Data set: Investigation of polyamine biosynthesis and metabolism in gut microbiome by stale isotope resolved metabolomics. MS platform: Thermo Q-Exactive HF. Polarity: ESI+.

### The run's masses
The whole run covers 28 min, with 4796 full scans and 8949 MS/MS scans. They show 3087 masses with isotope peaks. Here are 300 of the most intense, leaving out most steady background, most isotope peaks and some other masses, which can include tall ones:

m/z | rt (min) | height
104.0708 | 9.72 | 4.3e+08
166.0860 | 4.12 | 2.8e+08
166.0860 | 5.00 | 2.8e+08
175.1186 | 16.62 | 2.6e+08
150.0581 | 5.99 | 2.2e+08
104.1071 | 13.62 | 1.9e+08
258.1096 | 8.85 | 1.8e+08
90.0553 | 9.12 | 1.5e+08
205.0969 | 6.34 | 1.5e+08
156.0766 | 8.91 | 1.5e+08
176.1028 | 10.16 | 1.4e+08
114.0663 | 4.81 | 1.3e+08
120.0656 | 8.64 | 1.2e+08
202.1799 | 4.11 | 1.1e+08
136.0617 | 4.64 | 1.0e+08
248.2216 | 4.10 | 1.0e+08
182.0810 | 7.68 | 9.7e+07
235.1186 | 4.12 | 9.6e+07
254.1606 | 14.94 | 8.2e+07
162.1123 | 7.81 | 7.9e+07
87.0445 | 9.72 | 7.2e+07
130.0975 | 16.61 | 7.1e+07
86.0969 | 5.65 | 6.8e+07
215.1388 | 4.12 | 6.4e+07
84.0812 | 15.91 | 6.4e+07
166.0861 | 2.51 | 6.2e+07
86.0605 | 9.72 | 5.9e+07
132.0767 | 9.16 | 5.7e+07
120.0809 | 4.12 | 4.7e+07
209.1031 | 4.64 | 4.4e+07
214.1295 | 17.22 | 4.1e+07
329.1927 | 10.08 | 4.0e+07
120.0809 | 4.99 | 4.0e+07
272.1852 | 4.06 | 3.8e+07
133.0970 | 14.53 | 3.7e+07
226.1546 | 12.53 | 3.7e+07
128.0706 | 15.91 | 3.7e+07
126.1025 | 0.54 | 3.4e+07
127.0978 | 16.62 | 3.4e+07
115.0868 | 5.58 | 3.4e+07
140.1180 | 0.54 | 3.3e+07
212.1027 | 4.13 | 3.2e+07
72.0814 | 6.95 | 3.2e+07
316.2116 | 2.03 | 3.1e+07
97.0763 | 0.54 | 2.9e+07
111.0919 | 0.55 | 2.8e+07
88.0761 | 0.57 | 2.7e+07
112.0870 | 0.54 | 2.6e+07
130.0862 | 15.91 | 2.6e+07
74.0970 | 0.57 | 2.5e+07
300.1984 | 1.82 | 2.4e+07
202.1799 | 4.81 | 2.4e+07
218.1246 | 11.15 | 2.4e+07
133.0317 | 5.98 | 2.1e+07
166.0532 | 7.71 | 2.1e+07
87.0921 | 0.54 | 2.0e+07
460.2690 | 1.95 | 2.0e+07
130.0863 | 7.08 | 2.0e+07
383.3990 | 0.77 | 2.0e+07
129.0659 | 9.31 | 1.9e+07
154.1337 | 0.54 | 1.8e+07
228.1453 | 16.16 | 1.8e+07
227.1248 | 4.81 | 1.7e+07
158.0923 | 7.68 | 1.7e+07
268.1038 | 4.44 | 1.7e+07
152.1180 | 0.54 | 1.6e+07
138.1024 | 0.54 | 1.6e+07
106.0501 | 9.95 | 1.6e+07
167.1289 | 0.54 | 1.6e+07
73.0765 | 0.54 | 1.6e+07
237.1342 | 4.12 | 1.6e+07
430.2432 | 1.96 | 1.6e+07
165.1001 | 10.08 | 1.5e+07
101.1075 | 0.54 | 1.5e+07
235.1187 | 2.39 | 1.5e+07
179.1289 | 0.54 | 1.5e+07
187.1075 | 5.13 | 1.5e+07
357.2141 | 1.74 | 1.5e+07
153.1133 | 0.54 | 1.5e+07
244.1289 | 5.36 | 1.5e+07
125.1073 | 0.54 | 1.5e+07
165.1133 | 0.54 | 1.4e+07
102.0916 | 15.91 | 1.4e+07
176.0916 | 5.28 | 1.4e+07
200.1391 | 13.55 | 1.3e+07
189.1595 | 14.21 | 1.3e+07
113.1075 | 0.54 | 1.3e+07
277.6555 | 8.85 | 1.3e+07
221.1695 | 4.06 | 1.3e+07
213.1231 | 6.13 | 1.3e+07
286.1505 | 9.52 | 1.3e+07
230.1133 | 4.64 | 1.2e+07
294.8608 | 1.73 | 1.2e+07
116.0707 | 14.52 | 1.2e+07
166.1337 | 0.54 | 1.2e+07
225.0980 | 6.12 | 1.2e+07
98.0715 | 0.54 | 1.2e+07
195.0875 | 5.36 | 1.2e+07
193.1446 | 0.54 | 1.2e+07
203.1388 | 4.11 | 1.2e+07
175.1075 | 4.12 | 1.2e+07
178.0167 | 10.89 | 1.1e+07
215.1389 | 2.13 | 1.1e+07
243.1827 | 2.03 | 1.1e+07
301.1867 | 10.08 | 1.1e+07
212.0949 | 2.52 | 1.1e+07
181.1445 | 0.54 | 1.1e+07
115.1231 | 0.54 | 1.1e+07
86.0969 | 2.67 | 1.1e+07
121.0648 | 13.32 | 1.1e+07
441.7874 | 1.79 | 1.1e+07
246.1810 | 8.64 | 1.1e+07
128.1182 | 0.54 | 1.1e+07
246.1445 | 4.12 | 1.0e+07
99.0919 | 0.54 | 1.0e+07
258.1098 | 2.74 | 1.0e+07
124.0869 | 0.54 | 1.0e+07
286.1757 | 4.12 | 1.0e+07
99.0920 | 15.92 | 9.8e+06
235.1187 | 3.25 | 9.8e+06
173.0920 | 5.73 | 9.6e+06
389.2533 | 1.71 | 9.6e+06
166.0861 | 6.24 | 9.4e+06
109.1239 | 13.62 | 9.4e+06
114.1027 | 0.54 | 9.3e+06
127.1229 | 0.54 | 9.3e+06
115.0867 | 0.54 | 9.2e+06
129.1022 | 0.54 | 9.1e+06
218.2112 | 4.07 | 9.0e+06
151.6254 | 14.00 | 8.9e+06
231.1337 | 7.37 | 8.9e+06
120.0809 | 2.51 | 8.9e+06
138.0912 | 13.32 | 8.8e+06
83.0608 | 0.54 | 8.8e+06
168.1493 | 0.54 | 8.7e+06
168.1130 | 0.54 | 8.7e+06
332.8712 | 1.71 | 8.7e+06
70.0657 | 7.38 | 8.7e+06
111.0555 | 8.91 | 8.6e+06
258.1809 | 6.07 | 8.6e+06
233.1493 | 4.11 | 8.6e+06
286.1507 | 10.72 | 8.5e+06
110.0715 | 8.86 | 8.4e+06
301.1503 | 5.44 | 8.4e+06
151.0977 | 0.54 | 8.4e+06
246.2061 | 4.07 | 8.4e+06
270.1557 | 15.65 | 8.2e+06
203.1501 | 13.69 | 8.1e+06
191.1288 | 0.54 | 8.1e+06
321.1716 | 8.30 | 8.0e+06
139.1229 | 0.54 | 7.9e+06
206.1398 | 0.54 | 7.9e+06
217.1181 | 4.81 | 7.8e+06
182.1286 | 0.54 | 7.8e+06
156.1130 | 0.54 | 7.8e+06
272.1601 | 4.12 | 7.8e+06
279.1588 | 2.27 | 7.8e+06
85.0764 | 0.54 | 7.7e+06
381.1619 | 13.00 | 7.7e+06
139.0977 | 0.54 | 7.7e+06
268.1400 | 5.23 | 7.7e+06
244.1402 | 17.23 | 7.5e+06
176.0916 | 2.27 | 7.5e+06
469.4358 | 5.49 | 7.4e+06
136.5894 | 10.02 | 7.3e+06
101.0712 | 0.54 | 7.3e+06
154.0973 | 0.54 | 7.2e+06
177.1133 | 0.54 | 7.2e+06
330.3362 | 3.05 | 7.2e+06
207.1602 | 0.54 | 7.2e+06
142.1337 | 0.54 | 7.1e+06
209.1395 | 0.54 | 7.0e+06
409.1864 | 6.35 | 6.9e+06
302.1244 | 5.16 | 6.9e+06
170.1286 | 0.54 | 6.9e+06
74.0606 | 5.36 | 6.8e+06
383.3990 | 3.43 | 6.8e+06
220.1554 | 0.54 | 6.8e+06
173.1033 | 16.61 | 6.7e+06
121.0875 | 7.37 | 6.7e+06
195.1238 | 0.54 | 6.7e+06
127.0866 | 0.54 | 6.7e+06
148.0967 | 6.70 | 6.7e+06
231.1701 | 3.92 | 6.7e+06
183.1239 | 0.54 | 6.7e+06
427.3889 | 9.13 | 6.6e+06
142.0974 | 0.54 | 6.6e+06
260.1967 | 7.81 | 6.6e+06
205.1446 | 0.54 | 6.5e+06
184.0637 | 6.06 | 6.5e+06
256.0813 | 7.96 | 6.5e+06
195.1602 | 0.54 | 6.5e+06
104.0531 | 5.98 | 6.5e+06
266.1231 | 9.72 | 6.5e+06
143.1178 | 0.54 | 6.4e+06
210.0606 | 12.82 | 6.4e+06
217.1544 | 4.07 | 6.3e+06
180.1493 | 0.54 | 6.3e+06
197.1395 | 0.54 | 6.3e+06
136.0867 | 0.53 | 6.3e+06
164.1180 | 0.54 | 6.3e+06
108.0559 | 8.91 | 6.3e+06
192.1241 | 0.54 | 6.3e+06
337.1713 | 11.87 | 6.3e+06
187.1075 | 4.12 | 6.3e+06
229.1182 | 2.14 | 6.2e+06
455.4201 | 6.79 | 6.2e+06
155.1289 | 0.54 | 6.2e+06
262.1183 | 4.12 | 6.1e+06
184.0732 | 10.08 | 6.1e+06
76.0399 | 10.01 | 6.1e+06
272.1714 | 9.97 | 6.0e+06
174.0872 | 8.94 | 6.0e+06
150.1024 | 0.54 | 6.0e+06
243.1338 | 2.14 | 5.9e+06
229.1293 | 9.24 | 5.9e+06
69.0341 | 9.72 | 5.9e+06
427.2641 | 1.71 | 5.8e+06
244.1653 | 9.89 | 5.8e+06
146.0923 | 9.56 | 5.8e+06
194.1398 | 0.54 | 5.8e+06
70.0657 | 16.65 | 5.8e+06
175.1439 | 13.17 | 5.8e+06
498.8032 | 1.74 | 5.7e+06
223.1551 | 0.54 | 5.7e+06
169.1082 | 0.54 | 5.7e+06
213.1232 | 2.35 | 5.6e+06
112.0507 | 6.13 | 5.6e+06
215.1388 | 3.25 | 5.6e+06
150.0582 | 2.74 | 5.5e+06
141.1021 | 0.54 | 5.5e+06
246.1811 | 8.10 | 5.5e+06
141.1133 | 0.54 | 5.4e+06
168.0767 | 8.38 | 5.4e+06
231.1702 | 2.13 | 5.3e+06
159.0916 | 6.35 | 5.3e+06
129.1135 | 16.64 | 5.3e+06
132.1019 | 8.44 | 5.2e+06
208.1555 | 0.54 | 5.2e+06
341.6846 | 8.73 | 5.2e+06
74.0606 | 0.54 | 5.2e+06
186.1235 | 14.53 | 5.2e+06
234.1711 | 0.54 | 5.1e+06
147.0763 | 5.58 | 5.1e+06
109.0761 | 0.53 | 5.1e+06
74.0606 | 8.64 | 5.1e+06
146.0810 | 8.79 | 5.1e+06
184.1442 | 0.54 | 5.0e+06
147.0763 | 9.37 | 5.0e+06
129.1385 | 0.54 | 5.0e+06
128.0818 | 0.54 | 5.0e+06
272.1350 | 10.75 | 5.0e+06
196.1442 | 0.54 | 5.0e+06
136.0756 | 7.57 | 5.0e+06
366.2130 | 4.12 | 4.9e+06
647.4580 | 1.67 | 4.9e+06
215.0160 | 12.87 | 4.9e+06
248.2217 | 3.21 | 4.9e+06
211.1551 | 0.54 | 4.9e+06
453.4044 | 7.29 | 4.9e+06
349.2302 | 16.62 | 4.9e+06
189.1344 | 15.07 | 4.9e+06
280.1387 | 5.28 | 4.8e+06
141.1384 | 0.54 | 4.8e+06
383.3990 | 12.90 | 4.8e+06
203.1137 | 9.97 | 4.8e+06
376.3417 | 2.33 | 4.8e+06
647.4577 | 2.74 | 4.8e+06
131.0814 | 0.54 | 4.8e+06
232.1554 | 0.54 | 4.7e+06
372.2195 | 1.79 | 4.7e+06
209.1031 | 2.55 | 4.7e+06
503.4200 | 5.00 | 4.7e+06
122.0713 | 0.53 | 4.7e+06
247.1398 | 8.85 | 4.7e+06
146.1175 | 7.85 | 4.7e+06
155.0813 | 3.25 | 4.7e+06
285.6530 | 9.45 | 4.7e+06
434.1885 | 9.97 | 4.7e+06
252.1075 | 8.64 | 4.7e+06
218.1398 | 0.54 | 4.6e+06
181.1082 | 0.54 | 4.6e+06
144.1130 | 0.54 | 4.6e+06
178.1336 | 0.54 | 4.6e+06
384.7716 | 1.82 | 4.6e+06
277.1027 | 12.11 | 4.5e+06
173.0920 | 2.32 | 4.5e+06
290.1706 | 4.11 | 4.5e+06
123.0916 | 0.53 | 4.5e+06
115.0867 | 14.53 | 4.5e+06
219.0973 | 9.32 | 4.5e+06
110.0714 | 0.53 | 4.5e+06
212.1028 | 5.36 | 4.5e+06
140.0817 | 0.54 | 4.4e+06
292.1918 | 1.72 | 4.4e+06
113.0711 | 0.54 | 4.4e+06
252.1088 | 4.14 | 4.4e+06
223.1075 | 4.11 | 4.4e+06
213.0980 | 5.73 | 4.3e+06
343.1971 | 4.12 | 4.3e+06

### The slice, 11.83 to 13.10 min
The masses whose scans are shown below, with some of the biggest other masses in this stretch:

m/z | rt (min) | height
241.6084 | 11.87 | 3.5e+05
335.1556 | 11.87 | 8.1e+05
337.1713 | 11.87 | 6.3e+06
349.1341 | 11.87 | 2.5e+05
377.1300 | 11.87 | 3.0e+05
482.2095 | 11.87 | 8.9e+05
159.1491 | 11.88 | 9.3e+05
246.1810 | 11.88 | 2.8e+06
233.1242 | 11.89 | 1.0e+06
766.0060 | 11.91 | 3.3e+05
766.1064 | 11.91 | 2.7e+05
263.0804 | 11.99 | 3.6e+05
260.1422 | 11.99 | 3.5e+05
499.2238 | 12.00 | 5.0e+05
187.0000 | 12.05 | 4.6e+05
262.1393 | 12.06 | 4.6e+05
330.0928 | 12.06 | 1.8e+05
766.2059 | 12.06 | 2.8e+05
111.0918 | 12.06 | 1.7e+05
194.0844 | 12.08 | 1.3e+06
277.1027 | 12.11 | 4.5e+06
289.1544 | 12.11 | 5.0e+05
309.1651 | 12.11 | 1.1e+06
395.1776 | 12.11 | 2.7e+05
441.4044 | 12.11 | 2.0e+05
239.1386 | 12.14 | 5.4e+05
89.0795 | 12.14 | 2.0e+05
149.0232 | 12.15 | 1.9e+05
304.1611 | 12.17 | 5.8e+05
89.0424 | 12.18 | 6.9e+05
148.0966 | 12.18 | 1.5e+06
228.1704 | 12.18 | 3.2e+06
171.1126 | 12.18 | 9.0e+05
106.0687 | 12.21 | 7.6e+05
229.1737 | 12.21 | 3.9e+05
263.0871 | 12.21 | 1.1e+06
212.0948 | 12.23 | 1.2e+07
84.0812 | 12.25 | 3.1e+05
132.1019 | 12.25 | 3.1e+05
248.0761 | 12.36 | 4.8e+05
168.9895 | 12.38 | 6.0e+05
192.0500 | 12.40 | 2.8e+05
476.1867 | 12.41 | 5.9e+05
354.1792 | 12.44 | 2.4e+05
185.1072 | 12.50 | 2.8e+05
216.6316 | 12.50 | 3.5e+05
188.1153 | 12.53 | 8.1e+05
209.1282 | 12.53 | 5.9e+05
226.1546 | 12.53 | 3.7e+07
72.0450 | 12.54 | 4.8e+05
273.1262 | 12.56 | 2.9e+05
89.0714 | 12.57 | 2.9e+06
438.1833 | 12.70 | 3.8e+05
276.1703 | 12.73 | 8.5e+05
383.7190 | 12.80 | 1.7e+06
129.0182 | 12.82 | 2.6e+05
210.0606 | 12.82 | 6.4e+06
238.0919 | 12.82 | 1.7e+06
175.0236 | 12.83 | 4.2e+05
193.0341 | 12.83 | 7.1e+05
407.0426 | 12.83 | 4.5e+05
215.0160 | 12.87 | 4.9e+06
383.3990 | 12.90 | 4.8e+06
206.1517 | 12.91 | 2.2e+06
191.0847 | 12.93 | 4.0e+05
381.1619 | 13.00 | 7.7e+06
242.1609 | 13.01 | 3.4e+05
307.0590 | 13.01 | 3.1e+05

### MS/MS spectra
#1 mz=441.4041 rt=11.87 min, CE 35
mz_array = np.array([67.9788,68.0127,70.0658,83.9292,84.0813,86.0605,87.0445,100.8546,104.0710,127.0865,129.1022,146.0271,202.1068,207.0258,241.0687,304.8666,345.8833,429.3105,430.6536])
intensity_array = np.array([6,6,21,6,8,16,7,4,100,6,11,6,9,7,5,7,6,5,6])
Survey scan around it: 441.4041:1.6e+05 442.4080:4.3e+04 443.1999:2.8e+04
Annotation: Best ion formula, uncertain: C26H53N2O3+. Estimated probability 0.66.
Fragment ions:
  129.1022 C6H13N2O+
  127.0865 C6H11N2O+
  104.0710 C4H10NO2+
  87.0445 C4H7O2+
  86.0605 C4H8NO+
  84.0813 C5H10N+
  70.0658 C4H8N+
  68.0127 C3H2NO+

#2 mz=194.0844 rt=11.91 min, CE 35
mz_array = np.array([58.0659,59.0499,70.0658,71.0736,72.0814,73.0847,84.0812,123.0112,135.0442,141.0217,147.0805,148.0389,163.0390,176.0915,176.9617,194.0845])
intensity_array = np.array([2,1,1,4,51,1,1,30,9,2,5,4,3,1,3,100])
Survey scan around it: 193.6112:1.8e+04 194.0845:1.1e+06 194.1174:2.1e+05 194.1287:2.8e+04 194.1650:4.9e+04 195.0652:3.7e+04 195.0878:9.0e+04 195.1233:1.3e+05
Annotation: Best ion formula, uncertain: C7H16NO3S+. Estimated probability 0.77.
Fragment ions:
  194.0845 C7H16NO3S+ (precursor)
  123.0112 C3H7O3S+ loss of C4H9N
  72.0814 C4H10N+

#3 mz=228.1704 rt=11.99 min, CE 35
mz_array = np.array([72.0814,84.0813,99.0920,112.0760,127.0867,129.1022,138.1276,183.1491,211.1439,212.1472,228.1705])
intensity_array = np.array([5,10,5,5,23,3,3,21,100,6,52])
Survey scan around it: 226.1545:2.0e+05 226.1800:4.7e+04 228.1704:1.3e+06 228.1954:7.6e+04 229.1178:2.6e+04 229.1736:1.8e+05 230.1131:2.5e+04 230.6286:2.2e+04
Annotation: C11H22N3O2+; most likely C11H21N3O2 as [M+H]+. No structure assigned. Estimated probability 0.91.
Chance of each structure for C11H21N3O2 [M+H]+:
  0.18 3-(4-aminobutyl)-6-propan-2-ylpiperazine-2,5-dione, CC(C)C1NC(=O)C(CCCCN)NC1=O (in silico)
  0.82 not listed
Fragment ions:
  228.1705 C11H22N3O2+ (precursor)
  211.1439 C11H19N2O2+ loss of NH3
  183.1491 C10H19N2O+ loss of CH3NO
  127.0867 C6H11N2O+
  112.0760 C6H10NO+
  99.0920 C5H11N2+
  84.0813 C5H10N+
  72.0814 C4H10N+

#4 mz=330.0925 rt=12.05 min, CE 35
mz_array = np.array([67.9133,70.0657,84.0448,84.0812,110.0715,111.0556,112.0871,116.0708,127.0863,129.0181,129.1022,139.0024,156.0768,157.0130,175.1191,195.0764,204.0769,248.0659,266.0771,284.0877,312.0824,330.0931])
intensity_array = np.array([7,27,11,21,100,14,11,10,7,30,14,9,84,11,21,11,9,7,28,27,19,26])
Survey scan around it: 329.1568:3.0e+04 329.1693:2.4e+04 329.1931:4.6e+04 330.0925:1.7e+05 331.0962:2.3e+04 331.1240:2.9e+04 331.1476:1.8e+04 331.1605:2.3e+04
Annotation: C12H16N3O8+; most likely C12H15N3O8 as [M+H]+. No structure assigned. Estimated probability 0.91. Class: Carboxylic acids and derivatives.
Chance of each structure for C12H15N3O8 [M+H]+:
  0.13 O=C(O)CC(O)(CC(=O)NC(Cc1cnc[nH]1)C(=O)O)C(=O)O (in silico)
  0.06 O=C(O)CC(O)(CC(=O)O)C(=O)NC(Cc1cnc[nH]1)C(=O)O (in silico)
  0.81 not listed
Fragment ions:
  330.0931 C12H16N3O8+ (precursor)
  312.0824 C12H14N3O7+ loss of H2O
  284.0877 C11H14N3O6+ loss of CH2O2
  266.0771 C11H12N3O5+ loss of CH2O2 + H2O
  204.0769 C10H10N3O2+
  195.0764 C9H11N2O3+
  157.0130 C6H5O5+
  156.0768 C6H10N3O2+
  129.1022 C6H13N2O+
  129.0181 C5H5O4+
  127.0863 C6H11N2O+
  116.0708 C5H10NO2+
  112.0871 C5H10N3+
  111.0556 C5H7N2O+
  110.0715 C5H8N3+
  84.0812 C5H10N+
  84.0448 C4H6NO+
  70.0657 C4H8N+

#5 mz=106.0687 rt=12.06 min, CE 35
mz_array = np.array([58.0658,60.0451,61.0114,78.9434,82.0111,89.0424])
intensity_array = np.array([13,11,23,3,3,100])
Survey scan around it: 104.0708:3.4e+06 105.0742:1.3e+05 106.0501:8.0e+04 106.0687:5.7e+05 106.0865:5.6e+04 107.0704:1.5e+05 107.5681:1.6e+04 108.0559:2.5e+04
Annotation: Neutral losses: NH3 to 89.0424, C2H7N to 61.0114, CH4S to 58.0658. Fragments with one fitting formula: 58.0658 C3H8N+.

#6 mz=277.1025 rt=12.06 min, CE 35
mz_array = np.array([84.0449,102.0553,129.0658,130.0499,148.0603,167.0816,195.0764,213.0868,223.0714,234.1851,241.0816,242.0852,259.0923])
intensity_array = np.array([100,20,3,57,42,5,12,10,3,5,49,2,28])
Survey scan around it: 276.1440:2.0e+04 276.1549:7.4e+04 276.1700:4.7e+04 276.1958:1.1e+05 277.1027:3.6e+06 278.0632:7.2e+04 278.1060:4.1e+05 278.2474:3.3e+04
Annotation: Tentatively Glu-glu, NC(CCC(=O)O)C(=O)NC(CCC(=O)O)C(=O)O or a related isomer (C10H16N2O7, [M+H]+). Estimated probability 0.64. Class: Carboxylic acids and derivatives.
Fragment ions:
  259.0923 C10H15N2O6+ loss of H2O
  241.0816 C10H13N2O5+ loss of 2 H2O
  213.0868 C9H13N2O4+ loss of CH2O2 + H2O
  195.0764 C9H11N2O3+
  167.0816 C8H11N2O2+
  148.0603 C5H10NO4+
  130.0499 C5H8NO3+
  102.0553 C4H8NO2+
  84.0449 C4H6NO+

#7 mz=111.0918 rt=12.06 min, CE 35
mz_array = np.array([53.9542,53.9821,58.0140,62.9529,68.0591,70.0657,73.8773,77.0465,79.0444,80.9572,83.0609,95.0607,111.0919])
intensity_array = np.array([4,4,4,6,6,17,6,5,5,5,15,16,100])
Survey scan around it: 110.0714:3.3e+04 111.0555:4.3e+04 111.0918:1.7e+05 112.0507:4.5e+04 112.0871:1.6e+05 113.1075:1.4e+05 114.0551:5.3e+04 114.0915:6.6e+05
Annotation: Best ion formula, uncertain: C6H11N2+. Estimated probability 0.62.
Fragment ions:
  111.0919 C6H11N2+ (precursor)
  95.0607 C5H7N2+ loss of CH4
  83.0609 C4H7N2+ loss of C2H4
  70.0657 C4H8N+ loss of C2H3N

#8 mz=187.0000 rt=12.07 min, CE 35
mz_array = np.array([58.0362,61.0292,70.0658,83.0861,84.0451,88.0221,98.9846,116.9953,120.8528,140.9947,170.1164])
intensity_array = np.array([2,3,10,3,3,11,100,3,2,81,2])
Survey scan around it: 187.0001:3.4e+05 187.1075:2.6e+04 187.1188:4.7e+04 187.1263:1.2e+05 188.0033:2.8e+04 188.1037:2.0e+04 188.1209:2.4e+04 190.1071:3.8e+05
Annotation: [M+H]+ of C3H7O7P, probably 3-phosphoglyceric acid, O=C(O)C(O)COP(=O)(O)O. Estimated probability 0.72.
Chance of each structure for C3H7O7P [M+H]+:
  0.72 3-phosphoglyceric acid, O=C(O)C(O)COP(=O)(O)O
  0.07 2-phosphoglyceric acid, O=C(O)C(CO)OP(=O)(O)O
  0.21 not listed
Fragment ions:
  140.9947 C2H6O5P+ loss of CH2O2
  98.9846 H4O4P+ loss of C3H4O3

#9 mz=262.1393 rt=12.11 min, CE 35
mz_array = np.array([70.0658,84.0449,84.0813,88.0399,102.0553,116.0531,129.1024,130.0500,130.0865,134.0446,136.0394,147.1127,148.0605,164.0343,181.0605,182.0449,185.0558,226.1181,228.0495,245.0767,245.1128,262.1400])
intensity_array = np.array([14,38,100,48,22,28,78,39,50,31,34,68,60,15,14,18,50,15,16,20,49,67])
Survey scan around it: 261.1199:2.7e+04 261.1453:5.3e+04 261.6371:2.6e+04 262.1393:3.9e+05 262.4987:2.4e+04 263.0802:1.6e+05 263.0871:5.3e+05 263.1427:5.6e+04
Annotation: Tentatively Alpha-Aspartyl-lysine, NCCCCC(NC(=O)C(N)CC(=O)O)C(=O)O or a related isomer (C10H19N3O5, [M+H]+). Estimated probability 0.69. Class: Carboxylic acids and derivatives.
Fragment ions:
  262.1400 C10H20N3O5+ (precursor)
  185.0558 C7H9N2O4+
  181.0605 C8H9N2O3+
  148.0605 C5H10NO4+
  147.1127 C6H15N2O2+
  136.0394 C7H6NO2+
  134.0446 C4H8NO4+
  130.0865 C6H12NO2+
  130.0500 C5H8NO3+
  129.1024 C6H13N2O+
  102.0553 C4H8NO2+
  88.0399 C3H6NO2+
  84.0813 C5H10N+
  84.0449 C4H6NO+
  70.0658 C4H8N+

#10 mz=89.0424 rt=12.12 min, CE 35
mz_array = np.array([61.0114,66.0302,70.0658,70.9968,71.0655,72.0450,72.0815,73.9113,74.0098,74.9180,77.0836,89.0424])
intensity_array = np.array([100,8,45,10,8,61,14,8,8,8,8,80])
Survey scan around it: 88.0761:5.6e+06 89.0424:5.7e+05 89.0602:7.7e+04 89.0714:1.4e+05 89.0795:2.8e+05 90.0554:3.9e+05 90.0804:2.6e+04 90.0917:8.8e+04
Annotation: Neutral losses: C2H4 to 61.0114.

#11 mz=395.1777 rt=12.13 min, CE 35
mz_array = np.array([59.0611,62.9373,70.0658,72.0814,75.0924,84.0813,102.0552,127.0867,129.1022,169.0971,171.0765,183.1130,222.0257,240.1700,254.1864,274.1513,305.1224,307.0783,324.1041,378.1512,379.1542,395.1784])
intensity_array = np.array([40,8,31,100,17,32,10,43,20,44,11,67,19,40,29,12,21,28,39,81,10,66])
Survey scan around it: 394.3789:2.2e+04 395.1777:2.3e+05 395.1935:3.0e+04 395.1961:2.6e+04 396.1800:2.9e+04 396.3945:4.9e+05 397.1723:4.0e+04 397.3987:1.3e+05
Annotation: C15H31N4O4S2+; most likely C15H30N4O4S2 as [M+H]+. No structure assigned. Estimated probability 0.76. Class: Carboxylic acids and derivatives.
Fragment ions:
  395.1784 C15H31N4O4S2+ (precursor)
  378.1512 C15H28N3O4S2+ loss of NH3
  307.0783 C11H19N2O4S2+ loss of C4H12N2
  254.1864 C13H24N3O2+
  222.0257 C7H12NO3S2+
  183.1130 C9H15N2O2+
  171.0765 C7H11N2O3+
  169.0971 C8H13N2O2+
  129.1022 C6H13N2O+
  127.0867 C6H11N2O+
  102.0552 C4H8NO2+
  84.0813 C5H10N+
  75.0924 C3H11N2+
  72.0814 C4H10N+
  70.0658 C4H8N+
  59.0611 C2H7N2+

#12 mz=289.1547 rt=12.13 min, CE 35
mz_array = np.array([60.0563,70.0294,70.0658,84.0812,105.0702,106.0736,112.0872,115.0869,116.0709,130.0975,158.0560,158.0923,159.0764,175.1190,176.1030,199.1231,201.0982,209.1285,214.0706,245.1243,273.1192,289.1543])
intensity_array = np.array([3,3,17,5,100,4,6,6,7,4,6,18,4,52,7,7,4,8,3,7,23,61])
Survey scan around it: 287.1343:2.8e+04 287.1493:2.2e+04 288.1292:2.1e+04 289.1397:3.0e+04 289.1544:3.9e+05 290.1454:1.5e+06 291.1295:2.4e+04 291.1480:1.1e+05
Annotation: Best ion formula, uncertain: C16H21N2O3+. This spectrum alone may not be enough to confirm it. Estimated probability 0.83.
Fragment ions:
  289.1543 C16H21N2O3+ (precursor)
  209.1285 C11H17N2O2+ loss of C5H4O
  199.1231 C13H15N2+ loss of C3H6O3
  116.0709 C5H10NO2+
  115.0869 C5H11N2O+
  105.0702 C8H9+
  84.0812 C5H10N+
  70.0658 C4H8N+

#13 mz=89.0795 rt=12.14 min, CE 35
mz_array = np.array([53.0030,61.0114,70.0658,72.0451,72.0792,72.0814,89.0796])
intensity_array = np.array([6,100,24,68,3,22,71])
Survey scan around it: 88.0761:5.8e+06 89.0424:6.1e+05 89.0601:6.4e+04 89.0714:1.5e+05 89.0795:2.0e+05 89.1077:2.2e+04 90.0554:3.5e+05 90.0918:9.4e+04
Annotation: No annotation. The spectrum may be mixed.

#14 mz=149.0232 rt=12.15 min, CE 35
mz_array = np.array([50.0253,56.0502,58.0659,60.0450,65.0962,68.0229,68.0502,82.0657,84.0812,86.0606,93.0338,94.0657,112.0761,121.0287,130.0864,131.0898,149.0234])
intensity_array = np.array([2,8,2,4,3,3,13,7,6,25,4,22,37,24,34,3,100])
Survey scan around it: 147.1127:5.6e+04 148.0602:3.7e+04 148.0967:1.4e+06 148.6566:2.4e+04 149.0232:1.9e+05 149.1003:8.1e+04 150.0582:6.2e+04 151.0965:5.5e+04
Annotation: Neutral losses: CO to 121.0287. Fragments with one fitting formula: 93.0338 C6H5O+, 86.0606 C4H8NO+, 82.0657 C5H8N+, 60.0450 C2H6NO+.

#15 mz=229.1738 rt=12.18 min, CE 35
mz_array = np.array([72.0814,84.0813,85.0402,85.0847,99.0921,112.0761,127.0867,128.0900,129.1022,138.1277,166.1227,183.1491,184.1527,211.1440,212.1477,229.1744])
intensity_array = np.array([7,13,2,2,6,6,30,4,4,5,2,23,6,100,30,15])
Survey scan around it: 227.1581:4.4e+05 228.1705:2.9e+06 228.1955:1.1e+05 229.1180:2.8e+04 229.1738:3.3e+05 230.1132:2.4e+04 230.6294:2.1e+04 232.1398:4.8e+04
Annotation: C11H22N3O2+; most likely C11H21N3O2 as [M+H]+. No structure assigned. The selected precursor is its M+1 isotope peak. Estimated probability 0.85.

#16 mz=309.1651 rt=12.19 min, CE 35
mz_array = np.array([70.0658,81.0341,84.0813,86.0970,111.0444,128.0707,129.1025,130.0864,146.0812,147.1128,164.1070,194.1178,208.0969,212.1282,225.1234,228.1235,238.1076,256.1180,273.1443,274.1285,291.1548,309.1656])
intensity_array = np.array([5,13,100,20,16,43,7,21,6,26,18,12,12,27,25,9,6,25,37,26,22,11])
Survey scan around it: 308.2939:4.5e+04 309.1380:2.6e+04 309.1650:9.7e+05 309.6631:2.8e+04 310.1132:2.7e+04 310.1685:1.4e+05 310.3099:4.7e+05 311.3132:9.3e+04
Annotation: Tentatively fructosyl-lysine, NC(CCCCNCC(=O)C(O)C(O)C(O)CO)C(=O)O or a related isomer (C12H24N2O7, [M+H]+). Estimated probability 0.66. Class: Carboxylic acids and derivatives.
Chance of each structure for C12H24N2O7 [M+H]+:
  0.40 fructosyl-lysine, NC(CCCCNCC(=O)C(O)C(O)C(O)CO)C(=O)O
  0.60 not listed
Fragment ions:
  309.1656 C12H25N2O7+ (precursor)
  291.1548 C12H23N2O6+ loss of H2O
  274.1285 C12H20NO6+ loss of H2O + NH3
  273.1443 C12H21N2O5+ loss of 2 H2O
  256.1180 C12H18NO5+ loss of 2 H2O + NH3
  238.1076 C12H16NO4+
  228.1235 C11H18NO4+
  225.1234 C11H17N2O3+
  212.1282 C11H18NO3+
  208.0969 C11H14NO3+
  194.1178 C11H16NO2+
  164.1070 C10H14NO+
  147.1128 C6H15N2O2+
  146.0812 C6H12NO3+
  130.0864 C6H12NO2+
  129.1025 C6H13N2O+
  128.0707 C6H10NO2+
  111.0444 C6H7O2+
  86.0970 C5H12N+
  84.0813 C5H10N+
  81.0341 C5H5O+
  70.0658 C4H8N+

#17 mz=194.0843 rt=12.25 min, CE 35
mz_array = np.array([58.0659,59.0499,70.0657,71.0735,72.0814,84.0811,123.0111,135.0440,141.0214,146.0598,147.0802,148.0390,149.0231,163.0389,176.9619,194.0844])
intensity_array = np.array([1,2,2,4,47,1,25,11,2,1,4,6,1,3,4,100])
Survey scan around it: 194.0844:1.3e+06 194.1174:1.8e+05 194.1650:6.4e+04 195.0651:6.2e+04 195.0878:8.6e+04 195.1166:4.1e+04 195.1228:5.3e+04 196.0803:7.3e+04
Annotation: Best ion formula, uncertain: C7H16NO3S+. Estimated probability 0.77.
Fragment ions:
  194.0844 C7H16NO3S+ (precursor)
  123.0111 C3H7O3S+ loss of C4H9N
  72.0814 C4H10N+

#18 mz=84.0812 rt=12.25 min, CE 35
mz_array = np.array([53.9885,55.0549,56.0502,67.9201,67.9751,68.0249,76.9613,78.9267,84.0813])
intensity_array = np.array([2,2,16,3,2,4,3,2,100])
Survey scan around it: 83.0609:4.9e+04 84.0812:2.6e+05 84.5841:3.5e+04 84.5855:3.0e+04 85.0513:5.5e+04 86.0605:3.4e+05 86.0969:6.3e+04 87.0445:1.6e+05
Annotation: Neutral losses: C2H4 to 56.0502. Fragments with one fitting formula: 56.0502 C3H6N+, 55.0549 C4H7+.

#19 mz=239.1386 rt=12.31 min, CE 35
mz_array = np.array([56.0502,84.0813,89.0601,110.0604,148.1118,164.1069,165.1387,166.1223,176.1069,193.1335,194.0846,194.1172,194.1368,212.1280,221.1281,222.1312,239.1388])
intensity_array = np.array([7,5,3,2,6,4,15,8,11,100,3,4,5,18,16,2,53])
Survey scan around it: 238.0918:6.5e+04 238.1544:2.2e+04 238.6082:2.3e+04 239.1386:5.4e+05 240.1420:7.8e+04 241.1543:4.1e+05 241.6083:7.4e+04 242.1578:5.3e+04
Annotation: Ion formula C12H19N2O3+; adduct and structure open. Estimated probability 0.98. Class: Carboxylic acids and derivatives.
Fragment ions:
  239.1388 C12H19N2O3+ (precursor)
  221.1281 C12H17N2O2+ loss of H2O
  212.1280 C11H18NO3+ loss of HCN
  194.1172 C11H16NO2+ loss of CH3NO
  193.1335 C11H17N2O+ loss of CH2O2
  176.1069 C11H14NO+ loss of CH5NO2
  166.1223 C10H16NO+ loss of C2H3NO2
  165.1387 C10H17N2+ loss of C2H2O3
  148.1118 C10H14N+ loss of C2H5NO3
  84.0813 C5H10N+
  56.0502 C3H6N+

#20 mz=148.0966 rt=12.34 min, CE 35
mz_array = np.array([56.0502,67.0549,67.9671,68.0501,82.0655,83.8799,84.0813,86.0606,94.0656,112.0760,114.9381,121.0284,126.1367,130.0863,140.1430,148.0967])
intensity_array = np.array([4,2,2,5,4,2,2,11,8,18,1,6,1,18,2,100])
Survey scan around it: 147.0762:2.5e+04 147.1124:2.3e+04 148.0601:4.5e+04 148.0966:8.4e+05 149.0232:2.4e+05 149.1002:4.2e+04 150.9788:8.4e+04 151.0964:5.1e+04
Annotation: Ion formula C6H14NO3+; adduct and structure open. Estimated probability 1.00. Class: Piperidines.
Fragment ions:
  148.0967 C6H14NO3+ (precursor)
  130.0863 C6H12NO2+ loss of H2O
  112.0760 C6H10NO+ loss of 2 H2O
  94.0656 C6H8N+ loss of 3 H2O
  86.0606 C4H8NO+ loss of C2H6O2
  84.0813 C5H10N+ loss of CH2O2 + H2O
  82.0655 C5H8N+
  68.0501 C4H6N+
  67.0549 C5H7+
  56.0502 C3H6N+ loss of C3H8O3

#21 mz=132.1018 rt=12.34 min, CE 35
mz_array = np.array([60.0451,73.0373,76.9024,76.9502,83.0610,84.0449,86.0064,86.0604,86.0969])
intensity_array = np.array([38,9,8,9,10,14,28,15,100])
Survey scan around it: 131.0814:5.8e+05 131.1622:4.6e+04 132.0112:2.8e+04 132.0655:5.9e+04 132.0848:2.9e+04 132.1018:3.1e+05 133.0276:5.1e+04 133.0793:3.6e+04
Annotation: C6H14NO2+; most likely C6H13NO2 as [M+H]+. No structure assigned. Estimated probability 0.98.
Chance of each structure for C6H13NO2 [M+H]+:
  0.22 Leucine, CC(C)CC(N)C(=O)O
  0.04 2-(propylamino)propanoic acid, CCCNC(C)C(=O)O
  0.04 Isoleucine, CCC(C)C(N)C(=O)O
  0.70 not listed
Fragment ions:
  86.0969 C5H12N+ loss of CH2O2
  86.0604 C4H8NO+ loss of C2H6O
  84.0449 C4H6NO+
  60.0451 C2H6NO+ loss of C4H8O

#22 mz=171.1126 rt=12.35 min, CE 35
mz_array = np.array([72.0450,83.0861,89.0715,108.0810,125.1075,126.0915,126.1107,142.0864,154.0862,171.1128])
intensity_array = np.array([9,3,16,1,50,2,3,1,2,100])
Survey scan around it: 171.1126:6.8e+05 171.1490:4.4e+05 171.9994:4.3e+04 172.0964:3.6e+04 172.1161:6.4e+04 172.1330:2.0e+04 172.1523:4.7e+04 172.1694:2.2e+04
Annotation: C8H15N2O2+; most likely C8H14N2O2 as [M+H]+. No structure assigned. Estimated probability 0.85. Class: Carboxylic acids and derivatives.
Fragment ions:
  171.1128 C8H15N2O2+ (precursor)
  125.1075 C7H13N2+ loss of CH2O2
  89.0715 C3H9N2O+ loss of C5H6O
  83.0861 C6H11+ loss of C2H4N2O2
  72.0450 C3H6NO+ loss of C5H9NO

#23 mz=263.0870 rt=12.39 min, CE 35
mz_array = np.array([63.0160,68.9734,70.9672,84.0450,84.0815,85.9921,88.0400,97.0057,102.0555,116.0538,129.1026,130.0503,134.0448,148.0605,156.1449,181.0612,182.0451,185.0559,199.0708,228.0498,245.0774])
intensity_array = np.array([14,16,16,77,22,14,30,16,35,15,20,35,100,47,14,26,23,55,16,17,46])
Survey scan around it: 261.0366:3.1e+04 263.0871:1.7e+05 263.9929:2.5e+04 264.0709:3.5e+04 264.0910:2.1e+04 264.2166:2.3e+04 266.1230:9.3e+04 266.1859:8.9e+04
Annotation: C9H15N2O7+; most likely C9H14N2O7 as [M+H]+. No structure assigned. Estimated probability 0.96.
Chance of each structure for C9H14N2O7 [M+H]+:
  0.24 Asp-Glu, NC(CC(=O)O)C(=O)NC(CCC(=O)O)C(=O)O
  0.16 NC(CCC(=O)O)C(=O)NC(CC(=O)O)C(=O)O
  0.10 Glutamylaspartate, NC(CCC(=O)NC(CC(=O)O)C(=O)O)C(=O)O
  0.50 not listed
Fragment ions:
  245.0774 C9H13N2O6+ loss of H2O
  185.0559 C7H9N2O4+ loss of C2H6O3
  182.0451 C8H8NO4+
  181.0612 C8H9N2O3+
  148.0605 C5H10NO4+
  134.0448 C4H8NO4+
  130.0503 C5H8NO3+
  129.1026 C6H13N2O+
  102.0555 C4H8NO2+
  88.0400 C3H6NO2+
  84.0815 C5H10N+
  84.0450 C4H6NO+

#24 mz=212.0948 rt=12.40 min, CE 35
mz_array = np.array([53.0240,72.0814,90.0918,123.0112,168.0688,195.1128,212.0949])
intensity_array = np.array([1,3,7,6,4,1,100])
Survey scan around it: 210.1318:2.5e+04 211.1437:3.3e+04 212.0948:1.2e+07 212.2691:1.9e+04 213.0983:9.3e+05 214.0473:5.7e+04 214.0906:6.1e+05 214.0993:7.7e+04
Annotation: Ion formula C7H18NO4S+; adduct and structure open. Estimated probability 1.00. Class: Organic sulfonic acids and derivatives.
Fragment ions:
  212.0949 C7H18NO4S+ (precursor)
  168.0688 C5H14NO3S+ loss of C2H4O
  123.0112 C3H7O3S+ loss of C4H11NO
  90.0918 C4H12NO+
  72.0814 C4H10N+

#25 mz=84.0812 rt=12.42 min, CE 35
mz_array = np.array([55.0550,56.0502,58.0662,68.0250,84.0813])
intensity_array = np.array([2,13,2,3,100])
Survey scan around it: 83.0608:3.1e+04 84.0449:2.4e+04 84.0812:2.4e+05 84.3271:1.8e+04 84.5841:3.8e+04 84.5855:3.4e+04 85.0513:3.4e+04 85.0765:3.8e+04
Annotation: Ion formula C5H10N+; adduct and structure open. Estimated probability 0.91.
Chance of each structure for C5H9N [M+H]+:
  0.13 Pentanenitrile, CCCCC#N
  0.06 2-Methylbutyronitrile, CCC(C)C#N
  0.05 1,2,3,6-Tetrahydropyridine, C1=CCNCC1
  0.05 2-methyl-1-azabicyclo[1.1.1]pentane, CC1C2CN1C2
  0.71 not listed
Fragment ions:
  84.0813 C5H10N+ (precursor)
  58.0662 C3H8N+ loss of C2H2
  56.0502 C3H6N+ loss of C2H4
  55.0550 C4H7+ loss of CH3N

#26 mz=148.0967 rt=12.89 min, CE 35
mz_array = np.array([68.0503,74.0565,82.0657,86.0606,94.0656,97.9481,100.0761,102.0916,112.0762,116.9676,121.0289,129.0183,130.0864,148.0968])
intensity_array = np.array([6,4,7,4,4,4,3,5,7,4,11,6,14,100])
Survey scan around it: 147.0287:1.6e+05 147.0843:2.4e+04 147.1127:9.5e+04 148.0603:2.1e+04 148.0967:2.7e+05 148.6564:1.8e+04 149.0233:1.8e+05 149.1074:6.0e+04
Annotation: Ion formula C6H14NO3+; adduct and structure open. Estimated probability 1.00.
Fragment ions:
  148.0968 C6H14NO3+ (precursor)
  130.0864 C6H12NO2+ loss of H2O
  112.0762 C6H10NO+ loss of 2 H2O
  102.0916 C5H12NO+ loss of CH2O2
  100.0761 C5H10NO+ loss of CH4O2
  94.0656 C6H8N+ loss of 3 H2O
  86.0606 C4H8NO+ loss of C2H6O2
  82.0657 C5H8N+
  68.0503 C4H6N+

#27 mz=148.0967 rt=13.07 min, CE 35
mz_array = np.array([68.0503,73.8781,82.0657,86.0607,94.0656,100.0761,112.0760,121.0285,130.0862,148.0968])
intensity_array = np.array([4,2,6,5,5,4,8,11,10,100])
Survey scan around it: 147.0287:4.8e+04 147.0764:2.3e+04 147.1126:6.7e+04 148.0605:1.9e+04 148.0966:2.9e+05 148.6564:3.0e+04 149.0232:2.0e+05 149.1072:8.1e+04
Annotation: Ion formula C6H14NO3+; adduct and structure open. Estimated probability 1.00.
Fragment ions:
  148.0968 C6H14NO3+ (precursor)
  130.0862 C6H12NO2+ loss of H2O
  112.0760 C6H10NO+ loss of 2 H2O
  100.0761 C5H10NO+ loss of CH4O2
  94.0656 C6H8N+ loss of 3 H2O
  86.0607 C4H8NO+ loss of C2H6O2
  82.0657 C5H8N+
  68.0503 C4H6N+

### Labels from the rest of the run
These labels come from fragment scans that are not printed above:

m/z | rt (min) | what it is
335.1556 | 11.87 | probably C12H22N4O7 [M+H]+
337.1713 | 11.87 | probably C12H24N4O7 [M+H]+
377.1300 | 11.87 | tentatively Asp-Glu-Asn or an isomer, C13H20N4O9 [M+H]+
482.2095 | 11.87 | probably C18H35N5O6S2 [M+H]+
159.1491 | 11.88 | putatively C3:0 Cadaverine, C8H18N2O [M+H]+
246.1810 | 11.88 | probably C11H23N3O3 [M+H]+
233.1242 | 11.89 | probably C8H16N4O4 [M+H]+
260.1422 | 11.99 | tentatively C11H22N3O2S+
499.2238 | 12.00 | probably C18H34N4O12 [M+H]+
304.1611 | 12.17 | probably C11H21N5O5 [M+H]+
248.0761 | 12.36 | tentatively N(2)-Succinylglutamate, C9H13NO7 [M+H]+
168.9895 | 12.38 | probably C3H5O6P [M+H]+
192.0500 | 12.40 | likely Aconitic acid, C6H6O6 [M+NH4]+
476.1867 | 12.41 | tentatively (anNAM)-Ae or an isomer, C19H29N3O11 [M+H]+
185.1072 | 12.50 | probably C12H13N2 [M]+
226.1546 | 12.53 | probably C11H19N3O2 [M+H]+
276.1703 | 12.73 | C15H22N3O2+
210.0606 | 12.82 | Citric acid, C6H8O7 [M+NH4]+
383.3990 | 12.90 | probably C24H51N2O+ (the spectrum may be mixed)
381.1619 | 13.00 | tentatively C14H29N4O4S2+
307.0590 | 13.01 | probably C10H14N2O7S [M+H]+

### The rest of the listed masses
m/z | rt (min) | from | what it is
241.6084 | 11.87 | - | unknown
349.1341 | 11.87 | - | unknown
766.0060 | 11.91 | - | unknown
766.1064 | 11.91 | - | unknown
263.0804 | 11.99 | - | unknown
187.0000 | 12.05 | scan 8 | likely 3-phosphoglyceric acid, C3H7O7P [M+H]+
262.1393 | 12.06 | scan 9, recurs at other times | tentatively Alpha-Aspartyl-lysine or an isomer, C10H19N3O5 [M+H]+ (perhaps background, or a peak's tail)
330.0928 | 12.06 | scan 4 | probably C12H15N3O8 [M+H]+
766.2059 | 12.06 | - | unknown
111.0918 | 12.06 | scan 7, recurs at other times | tentatively C6H11N2+ (perhaps background, or a peak's tail)
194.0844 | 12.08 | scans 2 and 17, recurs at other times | tentatively C7H16NO3S+ (perhaps background, or a peak's tail)
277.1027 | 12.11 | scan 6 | tentatively Glu-glu or an isomer, C10H16N2O7 [M+H]+
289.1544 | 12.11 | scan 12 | tentatively C16H21N2O3+
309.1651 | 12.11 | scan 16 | tentatively fructosyl-lysine or an isomer, C12H24N2O7 [M+H]+
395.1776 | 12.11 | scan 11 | probably C15H30N4O4S2 [M+H]+
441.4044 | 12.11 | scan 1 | tentatively C26H53N2O3+
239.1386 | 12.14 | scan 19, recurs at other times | C12H19N2O3+ (perhaps background, or a peak's tail)
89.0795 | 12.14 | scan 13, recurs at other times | unknown (perhaps background, or a peak's tail)
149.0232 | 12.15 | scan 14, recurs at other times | unknown (perhaps background, or a peak's tail)
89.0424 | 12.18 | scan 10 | unknown
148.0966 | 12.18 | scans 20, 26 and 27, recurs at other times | C6H14NO3+ (perhaps background, or a peak's tail)
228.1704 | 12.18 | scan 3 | probably C11H21N3O2 [M+H]+
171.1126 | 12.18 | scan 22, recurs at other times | probably C8H14N2O2 [M+H]+ (perhaps background, or a peak's tail)
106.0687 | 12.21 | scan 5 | unknown
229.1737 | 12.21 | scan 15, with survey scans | probably an isotope peak of 228.1704
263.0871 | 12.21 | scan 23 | probably C9H14N2O7 [M+H]+
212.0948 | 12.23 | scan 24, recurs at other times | C7H18NO4S+ (perhaps background, or a peak's tail)
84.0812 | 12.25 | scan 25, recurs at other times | C5H10N+ (perhaps background, or a peak's tail)
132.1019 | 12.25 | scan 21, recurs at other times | probably C6H13NO2 [M+H]+ (perhaps background, or a peak's tail)
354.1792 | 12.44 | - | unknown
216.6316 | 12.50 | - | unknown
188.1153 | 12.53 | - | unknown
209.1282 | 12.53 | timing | probably [M+H-NH3]+ of the molecule that gives 226.1546 (C11H19N3O2)
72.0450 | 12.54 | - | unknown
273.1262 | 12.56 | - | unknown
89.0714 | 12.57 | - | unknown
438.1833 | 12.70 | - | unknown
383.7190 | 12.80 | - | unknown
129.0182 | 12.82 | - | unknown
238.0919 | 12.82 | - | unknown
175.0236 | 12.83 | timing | probably [M+H-H2O]+ of the molecule that gives 210.0606 (Citric acid)
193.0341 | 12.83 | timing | probably [M+H]+ of the molecule that gives 210.0606 (Citric acid)
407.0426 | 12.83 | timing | probably [2M+Na]+ of the molecule that gives 210.0606 (Citric acid)
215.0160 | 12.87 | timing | probably [M+Na]+ of the molecule that gives 210.0606 (Citric acid)
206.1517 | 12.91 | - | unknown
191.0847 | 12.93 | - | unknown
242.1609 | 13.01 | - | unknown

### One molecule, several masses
- At 12.53 min, 2 masses probably come from one molecule, C11H19N3O2: 226.1546 [M+H]+ and 209.1282 [M+H-NH3]+.
- At 12.82 min, 5 masses probably come from one molecule, Citric acid (C6H8O7): 210.0606 [M+NH4]+, 193.0341 [M+H]+, 215.0160 [M+Na]+, 175.0236 [M+H-H2O]+ and 407.0426 [2M+Na]+.